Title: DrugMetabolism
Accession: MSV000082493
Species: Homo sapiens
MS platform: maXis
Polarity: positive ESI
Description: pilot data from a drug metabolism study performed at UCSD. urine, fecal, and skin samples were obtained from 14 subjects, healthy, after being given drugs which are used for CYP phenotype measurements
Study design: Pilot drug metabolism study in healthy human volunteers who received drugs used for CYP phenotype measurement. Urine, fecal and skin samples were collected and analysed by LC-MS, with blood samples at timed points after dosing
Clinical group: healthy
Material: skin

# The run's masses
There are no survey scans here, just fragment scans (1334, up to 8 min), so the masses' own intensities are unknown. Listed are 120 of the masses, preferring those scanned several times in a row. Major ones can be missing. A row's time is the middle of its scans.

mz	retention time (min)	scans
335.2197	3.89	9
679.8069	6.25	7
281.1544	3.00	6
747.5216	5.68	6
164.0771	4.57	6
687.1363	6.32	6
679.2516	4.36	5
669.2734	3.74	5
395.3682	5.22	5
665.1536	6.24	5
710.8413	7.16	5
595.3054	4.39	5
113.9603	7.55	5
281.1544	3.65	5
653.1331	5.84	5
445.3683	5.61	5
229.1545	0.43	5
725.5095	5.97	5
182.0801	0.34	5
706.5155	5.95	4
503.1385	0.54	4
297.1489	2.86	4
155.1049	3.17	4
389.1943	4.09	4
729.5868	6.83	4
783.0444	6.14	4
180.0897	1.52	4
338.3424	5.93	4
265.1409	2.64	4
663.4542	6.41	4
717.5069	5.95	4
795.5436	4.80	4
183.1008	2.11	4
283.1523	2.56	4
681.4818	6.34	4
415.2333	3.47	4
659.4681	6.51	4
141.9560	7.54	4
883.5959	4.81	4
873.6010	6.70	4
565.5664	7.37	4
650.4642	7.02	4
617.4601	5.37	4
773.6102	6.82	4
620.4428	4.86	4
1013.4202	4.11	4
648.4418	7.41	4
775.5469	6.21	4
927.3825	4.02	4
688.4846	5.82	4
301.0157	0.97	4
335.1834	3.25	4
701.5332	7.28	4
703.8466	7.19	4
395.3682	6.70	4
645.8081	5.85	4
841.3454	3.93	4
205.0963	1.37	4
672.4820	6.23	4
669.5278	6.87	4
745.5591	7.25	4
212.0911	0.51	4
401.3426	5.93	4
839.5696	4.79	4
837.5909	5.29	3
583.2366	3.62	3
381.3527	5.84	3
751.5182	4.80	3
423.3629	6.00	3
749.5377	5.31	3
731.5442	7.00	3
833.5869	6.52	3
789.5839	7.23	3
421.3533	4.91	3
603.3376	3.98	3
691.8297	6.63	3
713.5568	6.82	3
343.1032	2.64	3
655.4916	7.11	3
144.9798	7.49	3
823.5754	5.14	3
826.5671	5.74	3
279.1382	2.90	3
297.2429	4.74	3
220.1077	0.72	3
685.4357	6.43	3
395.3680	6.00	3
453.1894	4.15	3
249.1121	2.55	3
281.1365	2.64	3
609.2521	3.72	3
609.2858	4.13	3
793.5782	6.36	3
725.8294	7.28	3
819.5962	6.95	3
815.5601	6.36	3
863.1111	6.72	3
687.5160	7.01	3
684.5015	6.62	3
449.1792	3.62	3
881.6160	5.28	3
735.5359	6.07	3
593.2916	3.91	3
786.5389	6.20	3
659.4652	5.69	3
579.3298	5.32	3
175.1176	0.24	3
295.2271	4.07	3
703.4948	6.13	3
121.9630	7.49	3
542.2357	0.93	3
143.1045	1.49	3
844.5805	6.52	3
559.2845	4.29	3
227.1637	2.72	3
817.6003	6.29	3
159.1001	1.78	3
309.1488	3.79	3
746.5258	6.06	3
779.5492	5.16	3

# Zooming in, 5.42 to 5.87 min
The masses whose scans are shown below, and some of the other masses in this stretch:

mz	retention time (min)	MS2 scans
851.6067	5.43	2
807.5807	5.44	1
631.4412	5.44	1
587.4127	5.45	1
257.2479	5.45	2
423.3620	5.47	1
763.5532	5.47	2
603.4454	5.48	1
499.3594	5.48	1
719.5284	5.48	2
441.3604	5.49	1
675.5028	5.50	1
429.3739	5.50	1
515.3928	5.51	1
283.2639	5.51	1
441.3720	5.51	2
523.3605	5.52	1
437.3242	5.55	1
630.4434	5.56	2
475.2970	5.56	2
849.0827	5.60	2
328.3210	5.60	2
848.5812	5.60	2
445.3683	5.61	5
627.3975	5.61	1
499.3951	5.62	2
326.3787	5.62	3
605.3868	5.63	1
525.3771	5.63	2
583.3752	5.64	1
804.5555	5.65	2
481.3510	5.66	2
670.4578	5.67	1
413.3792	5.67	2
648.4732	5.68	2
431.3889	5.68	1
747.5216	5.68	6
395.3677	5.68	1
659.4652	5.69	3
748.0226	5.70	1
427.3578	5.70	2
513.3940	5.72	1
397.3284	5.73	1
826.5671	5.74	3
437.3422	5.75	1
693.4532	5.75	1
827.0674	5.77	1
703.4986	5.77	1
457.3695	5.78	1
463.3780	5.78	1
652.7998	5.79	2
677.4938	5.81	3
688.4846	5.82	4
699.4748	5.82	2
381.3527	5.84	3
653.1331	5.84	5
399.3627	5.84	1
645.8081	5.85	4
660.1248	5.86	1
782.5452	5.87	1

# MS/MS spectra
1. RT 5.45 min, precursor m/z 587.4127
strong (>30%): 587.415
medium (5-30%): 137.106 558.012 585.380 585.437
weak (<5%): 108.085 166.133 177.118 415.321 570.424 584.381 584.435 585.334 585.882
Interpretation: Ion formula probably C30H60NaO9+. This scan alone may not settle the call.

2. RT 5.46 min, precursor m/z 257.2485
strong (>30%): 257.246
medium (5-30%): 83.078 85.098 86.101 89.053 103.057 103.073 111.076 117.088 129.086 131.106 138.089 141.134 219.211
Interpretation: Ion formula C16H33O2+; adduct and structure open. This scan alone may not settle the call.

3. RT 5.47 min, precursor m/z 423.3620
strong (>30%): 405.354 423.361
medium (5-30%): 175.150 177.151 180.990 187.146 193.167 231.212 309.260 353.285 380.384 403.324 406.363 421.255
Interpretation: Ion formula probably C30H47O+.

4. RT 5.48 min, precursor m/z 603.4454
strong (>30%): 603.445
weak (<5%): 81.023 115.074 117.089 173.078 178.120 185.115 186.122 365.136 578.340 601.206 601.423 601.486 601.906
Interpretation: Ion formula C31H64NaO9+; adduct and structure open. This ion alone may not settle the call.

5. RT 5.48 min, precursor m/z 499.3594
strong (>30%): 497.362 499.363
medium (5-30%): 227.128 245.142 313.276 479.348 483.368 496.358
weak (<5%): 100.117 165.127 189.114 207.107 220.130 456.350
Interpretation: Neutral losses: HF to 479.348, HNCO to 456.350.

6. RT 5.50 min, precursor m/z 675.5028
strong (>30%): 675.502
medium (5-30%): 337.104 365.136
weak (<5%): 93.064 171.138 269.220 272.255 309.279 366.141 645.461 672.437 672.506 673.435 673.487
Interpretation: Ion formula probably C35H72NaO10+. This ion alone may not settle the call.

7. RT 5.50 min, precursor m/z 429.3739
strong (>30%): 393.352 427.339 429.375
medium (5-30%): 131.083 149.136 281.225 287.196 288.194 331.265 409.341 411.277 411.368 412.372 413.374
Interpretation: Ion formula C29H49O2+; adduct and structure open. This scan alone may not settle the call.

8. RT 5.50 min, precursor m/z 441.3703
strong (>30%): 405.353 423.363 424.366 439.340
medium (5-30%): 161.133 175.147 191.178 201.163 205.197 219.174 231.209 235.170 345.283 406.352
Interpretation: C30H49O2+; most likely C30H48O2 as [M+H]+. No structure assigned. (p = 0.96).
Fragment ions:
161.133 = C12H17+
175.147 = C13H19+
191.178 = C14H23+
201.163 = C15H21+
219.174 = C15H23O+
231.209 = C17H27+
235.170 = C15H23O2+
405.353 = C30H45+ (2 H2O lost)
423.363 = C30H47O+ (H2O lost)

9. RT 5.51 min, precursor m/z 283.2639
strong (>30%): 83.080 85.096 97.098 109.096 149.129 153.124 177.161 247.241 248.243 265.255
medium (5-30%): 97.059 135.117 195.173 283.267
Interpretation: Ion formula C18H35O2+; adduct and structure open. Much of the strong signal is not assigned to this ion.

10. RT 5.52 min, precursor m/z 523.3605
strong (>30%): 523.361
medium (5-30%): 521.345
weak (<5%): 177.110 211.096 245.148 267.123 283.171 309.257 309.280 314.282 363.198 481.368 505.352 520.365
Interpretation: Ion formula probably C28H52NaO7+. This scan alone may not settle the call.

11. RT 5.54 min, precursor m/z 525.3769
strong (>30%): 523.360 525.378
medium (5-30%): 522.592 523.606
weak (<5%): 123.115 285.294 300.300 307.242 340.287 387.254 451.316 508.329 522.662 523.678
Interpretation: Ion formula probably C28H54NaO7+. This scan alone may not settle the call.

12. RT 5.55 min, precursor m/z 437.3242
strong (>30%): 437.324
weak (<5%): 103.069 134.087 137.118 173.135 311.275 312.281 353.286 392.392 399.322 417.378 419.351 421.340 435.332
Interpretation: Ion formula probably C24H46NaO5+. This ion alone may not settle the call.

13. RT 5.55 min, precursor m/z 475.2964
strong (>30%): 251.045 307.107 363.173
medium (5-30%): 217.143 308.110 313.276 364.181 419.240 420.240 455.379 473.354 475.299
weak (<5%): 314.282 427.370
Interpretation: Tentatively bis(2,4-ditert-butylphenyl) hydrogen phosphate, CC(C)(C)c1ccc(OP(=O)(O)Oc2ccc(C(C)(C)C)cc2C(C)(C)C)c(C(C)(C)C)c1 (C28H43O4P, [M+H]+). (p = 0.66). Likely class: Organic phosphoric acids and derivatives.
Fragment ions:
251.045 = C12H12O4P+
307.107 = C16H20O4P+ (C12H24 lost)
363.173 = C20H28O4P+ (C8H16 lost)
475.299 = C28H44O4P+ precursor
Ranked candidates for C28H43O4P [M+H]+:
bis(2,4-ditert-butylphenyl) hydrogen phosphate, CC(C)(C)c1ccc(OP(=O)(O)Oc2ccc(C(C)(C)C)cc2C(C)(C)C)c(C(C)(C)C)c1, p=66%
other, p=34%

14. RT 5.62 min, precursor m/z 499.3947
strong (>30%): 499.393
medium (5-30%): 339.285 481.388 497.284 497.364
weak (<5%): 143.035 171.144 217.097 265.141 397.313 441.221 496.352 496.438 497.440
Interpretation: Ion formula probably C29H55O6+. This scan alone may not settle the call.

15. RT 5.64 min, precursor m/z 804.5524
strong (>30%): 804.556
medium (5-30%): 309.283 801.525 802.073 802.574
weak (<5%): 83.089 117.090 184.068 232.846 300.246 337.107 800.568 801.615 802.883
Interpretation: Ion formula probably C46H79NO8P+.

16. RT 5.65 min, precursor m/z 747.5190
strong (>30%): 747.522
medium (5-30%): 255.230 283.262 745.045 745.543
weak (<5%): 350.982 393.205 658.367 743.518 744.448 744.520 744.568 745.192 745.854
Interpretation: Ion formula probably C38H76NaO12+. This ion alone may not settle the call.

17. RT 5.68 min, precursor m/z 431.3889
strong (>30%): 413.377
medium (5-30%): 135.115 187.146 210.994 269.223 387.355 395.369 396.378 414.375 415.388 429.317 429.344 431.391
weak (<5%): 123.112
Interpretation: Ion formula probably C29H51O2+. (p = 0.85).
Fragment ions:
135.115 = C10H15+
187.146 = C14H19+
395.369 = C29H47+ (2 H2O lost)
413.377 = C29H49O+ (H2O lost)
431.391 = C29H51O2+ precursor

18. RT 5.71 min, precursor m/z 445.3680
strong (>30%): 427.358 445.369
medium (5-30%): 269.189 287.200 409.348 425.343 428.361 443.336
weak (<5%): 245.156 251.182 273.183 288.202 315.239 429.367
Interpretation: Ion formula probably C29H49O3+. (p = 0.90).
Fragment ions:
273.183 = C18H25O2+ (C11H24O lost)
287.200 = C19H27O2+ (C10H22O lost)
409.348 = C29H45O+ (2 H2O lost)
427.358 = C29H47O2+ (H2O lost)
445.369 = C29H49O3+ precursor

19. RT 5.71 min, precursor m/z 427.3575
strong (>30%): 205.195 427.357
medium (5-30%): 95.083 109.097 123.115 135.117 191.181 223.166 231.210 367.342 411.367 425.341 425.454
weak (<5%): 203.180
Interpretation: Ion formula C29H47O2+; adduct and structure open. (p = 0.95).
Fragment ions:
123.115 = C9H15+
135.117 = C10H15+
191.181 = C14H23+
203.180 = C15H23+
205.195 = C15H25+
231.210 = C17H27+ (C12H20O2 lost)
427.357 = C29H47O2+ precursor

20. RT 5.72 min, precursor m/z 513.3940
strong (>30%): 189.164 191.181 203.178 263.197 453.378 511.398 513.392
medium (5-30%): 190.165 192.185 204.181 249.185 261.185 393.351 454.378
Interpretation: Ion formula C33H53O4+; adduct and structure open. (p = 1.00). Likely class: Prenol lipids.
Fragment ions:
189.164 = C14H21+
203.178 = C15H23+
249.185 = C16H25O2+
261.185 = C17H25O2+
263.197 = C17H27O2+
393.351 = C29H45+ (C4H8O4 lost)
513.392 = C33H53O4+ precursor

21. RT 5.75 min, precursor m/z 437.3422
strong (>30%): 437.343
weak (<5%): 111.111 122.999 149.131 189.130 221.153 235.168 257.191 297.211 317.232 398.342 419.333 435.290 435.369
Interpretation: Ion formula probably C30H45O2+. This scan alone may not settle the call.

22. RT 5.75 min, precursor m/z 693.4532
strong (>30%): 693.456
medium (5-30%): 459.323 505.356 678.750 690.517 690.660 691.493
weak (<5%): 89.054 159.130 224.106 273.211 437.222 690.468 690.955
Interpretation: Ion formula C37H66NaO10+; adduct and structure open. This ion alone may not settle the call.

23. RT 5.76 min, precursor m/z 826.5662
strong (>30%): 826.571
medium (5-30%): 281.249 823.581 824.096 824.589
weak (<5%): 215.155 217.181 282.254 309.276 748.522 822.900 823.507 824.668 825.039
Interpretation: Neutral losses: C6H6 to 748.522.

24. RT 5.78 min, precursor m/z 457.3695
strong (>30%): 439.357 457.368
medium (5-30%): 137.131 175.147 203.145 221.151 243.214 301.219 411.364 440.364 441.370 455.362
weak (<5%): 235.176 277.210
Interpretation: C30H49O3+; most likely C30H48O3 as [M+H]+. No structure assigned. (p = 0.81).
Fragment ions:
137.131 = C10H17+
175.147 = C13H19+
221.151 = C14H21O2+
411.364 = C29H47O+ (CH2O2 lost)
439.357 = C30H47O2+ (H2O lost)

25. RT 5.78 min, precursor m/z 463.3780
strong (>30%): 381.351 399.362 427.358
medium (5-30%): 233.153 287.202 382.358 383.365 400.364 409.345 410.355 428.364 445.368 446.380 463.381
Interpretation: Ion formula probably C29H51O4+. (p = 0.60).
Fragment ions:
233.153 = C15H21O2+
381.351 = C28H45+
383.365 = C28H47+ (CH4O4 lost)
399.362 = C28H47O+ (CH2O2 + H2O lost)
409.345 = C29H45O+ (3 H2O lost)
427.358 = C29H47O2+ (2 H2O lost)
445.368 = C29H49O3+ (H2O lost)
463.381 = C29H51O4+ precursor

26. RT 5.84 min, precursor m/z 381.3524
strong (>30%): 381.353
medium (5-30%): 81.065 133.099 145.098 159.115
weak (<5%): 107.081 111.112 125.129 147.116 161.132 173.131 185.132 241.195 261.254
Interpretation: Ion formula C28H45+; adduct and structure open. (p = 0.97). Likely class: Steroids and steroid derivatives.
Fragment ions:
147.116 = C11H15+
159.115 = C12H15+
161.132 = C12H17+
173.131 = C13H17+
185.132 = C14H17+ (C14H28 lost)
241.195 = C18H25+ (C10H20 lost)
261.254 = C19H33+ (C9H12 lost)
381.353 = C28H45+ precursor

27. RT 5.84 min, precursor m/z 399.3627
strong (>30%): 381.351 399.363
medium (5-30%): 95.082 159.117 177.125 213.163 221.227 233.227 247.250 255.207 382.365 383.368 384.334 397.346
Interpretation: Ion formula probably C28H47O+.

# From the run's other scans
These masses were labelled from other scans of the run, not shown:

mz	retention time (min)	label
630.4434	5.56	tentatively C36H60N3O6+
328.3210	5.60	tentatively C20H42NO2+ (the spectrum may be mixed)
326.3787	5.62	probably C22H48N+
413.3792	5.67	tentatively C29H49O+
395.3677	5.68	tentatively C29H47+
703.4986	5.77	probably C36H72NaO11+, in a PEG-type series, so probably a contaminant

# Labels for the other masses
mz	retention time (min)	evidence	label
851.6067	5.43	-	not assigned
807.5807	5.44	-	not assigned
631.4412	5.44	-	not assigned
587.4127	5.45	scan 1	tentatively C30H60NaO9+
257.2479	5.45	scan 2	probably C16H33O2+
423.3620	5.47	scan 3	tentatively C30H47O+
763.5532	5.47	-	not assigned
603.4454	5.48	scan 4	probably C31H64NaO9+
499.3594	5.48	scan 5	not assigned
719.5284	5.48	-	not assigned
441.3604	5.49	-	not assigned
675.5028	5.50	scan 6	tentatively C35H72NaO10+
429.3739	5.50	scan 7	probably C29H49O2+
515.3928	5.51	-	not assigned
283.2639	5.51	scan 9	probably C18H35O2+ (the spectrum may be mixed)
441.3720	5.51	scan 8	probably C30H48O2 [M+H]+
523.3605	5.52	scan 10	tentatively C28H52NaO7+
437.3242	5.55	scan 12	tentatively C24H46NaO5+
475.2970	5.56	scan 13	tentatively bis(2,4-ditert-butylphenyl) hydrogen phosphate, C28H43O4P [M+H]+, usually a lab contaminant
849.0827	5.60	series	probably a PEG-type polymer or detergent, one of a series with steps of C2H4O
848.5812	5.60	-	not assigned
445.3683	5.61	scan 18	tentatively C29H49O3+
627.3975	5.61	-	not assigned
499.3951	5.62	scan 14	tentatively C29H55O6+
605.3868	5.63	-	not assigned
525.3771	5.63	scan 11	tentatively C28H54NaO7+
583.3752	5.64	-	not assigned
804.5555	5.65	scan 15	tentatively C46H79NO8P+
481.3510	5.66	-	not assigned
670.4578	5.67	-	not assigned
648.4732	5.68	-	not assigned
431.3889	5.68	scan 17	tentatively C29H51O2+
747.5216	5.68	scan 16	tentatively C38H76NaO12+
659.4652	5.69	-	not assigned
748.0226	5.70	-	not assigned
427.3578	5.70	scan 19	C29H47O2+
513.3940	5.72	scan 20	C33H53O4+
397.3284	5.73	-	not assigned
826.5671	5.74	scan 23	not assigned
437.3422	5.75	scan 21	tentatively C30H45O2+
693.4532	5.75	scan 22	probably C37H66NaO10+
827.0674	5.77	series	probably a PEG-type polymer or detergent, one of a series with steps of C2H4O
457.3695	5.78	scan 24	probably C30H48O3 [M+H]+
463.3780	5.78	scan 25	tentatively C29H51O4+
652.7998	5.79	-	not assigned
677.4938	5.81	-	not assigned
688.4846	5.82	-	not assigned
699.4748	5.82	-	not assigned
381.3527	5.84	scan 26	C28H45+
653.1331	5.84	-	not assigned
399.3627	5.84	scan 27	tentatively C28H47O+
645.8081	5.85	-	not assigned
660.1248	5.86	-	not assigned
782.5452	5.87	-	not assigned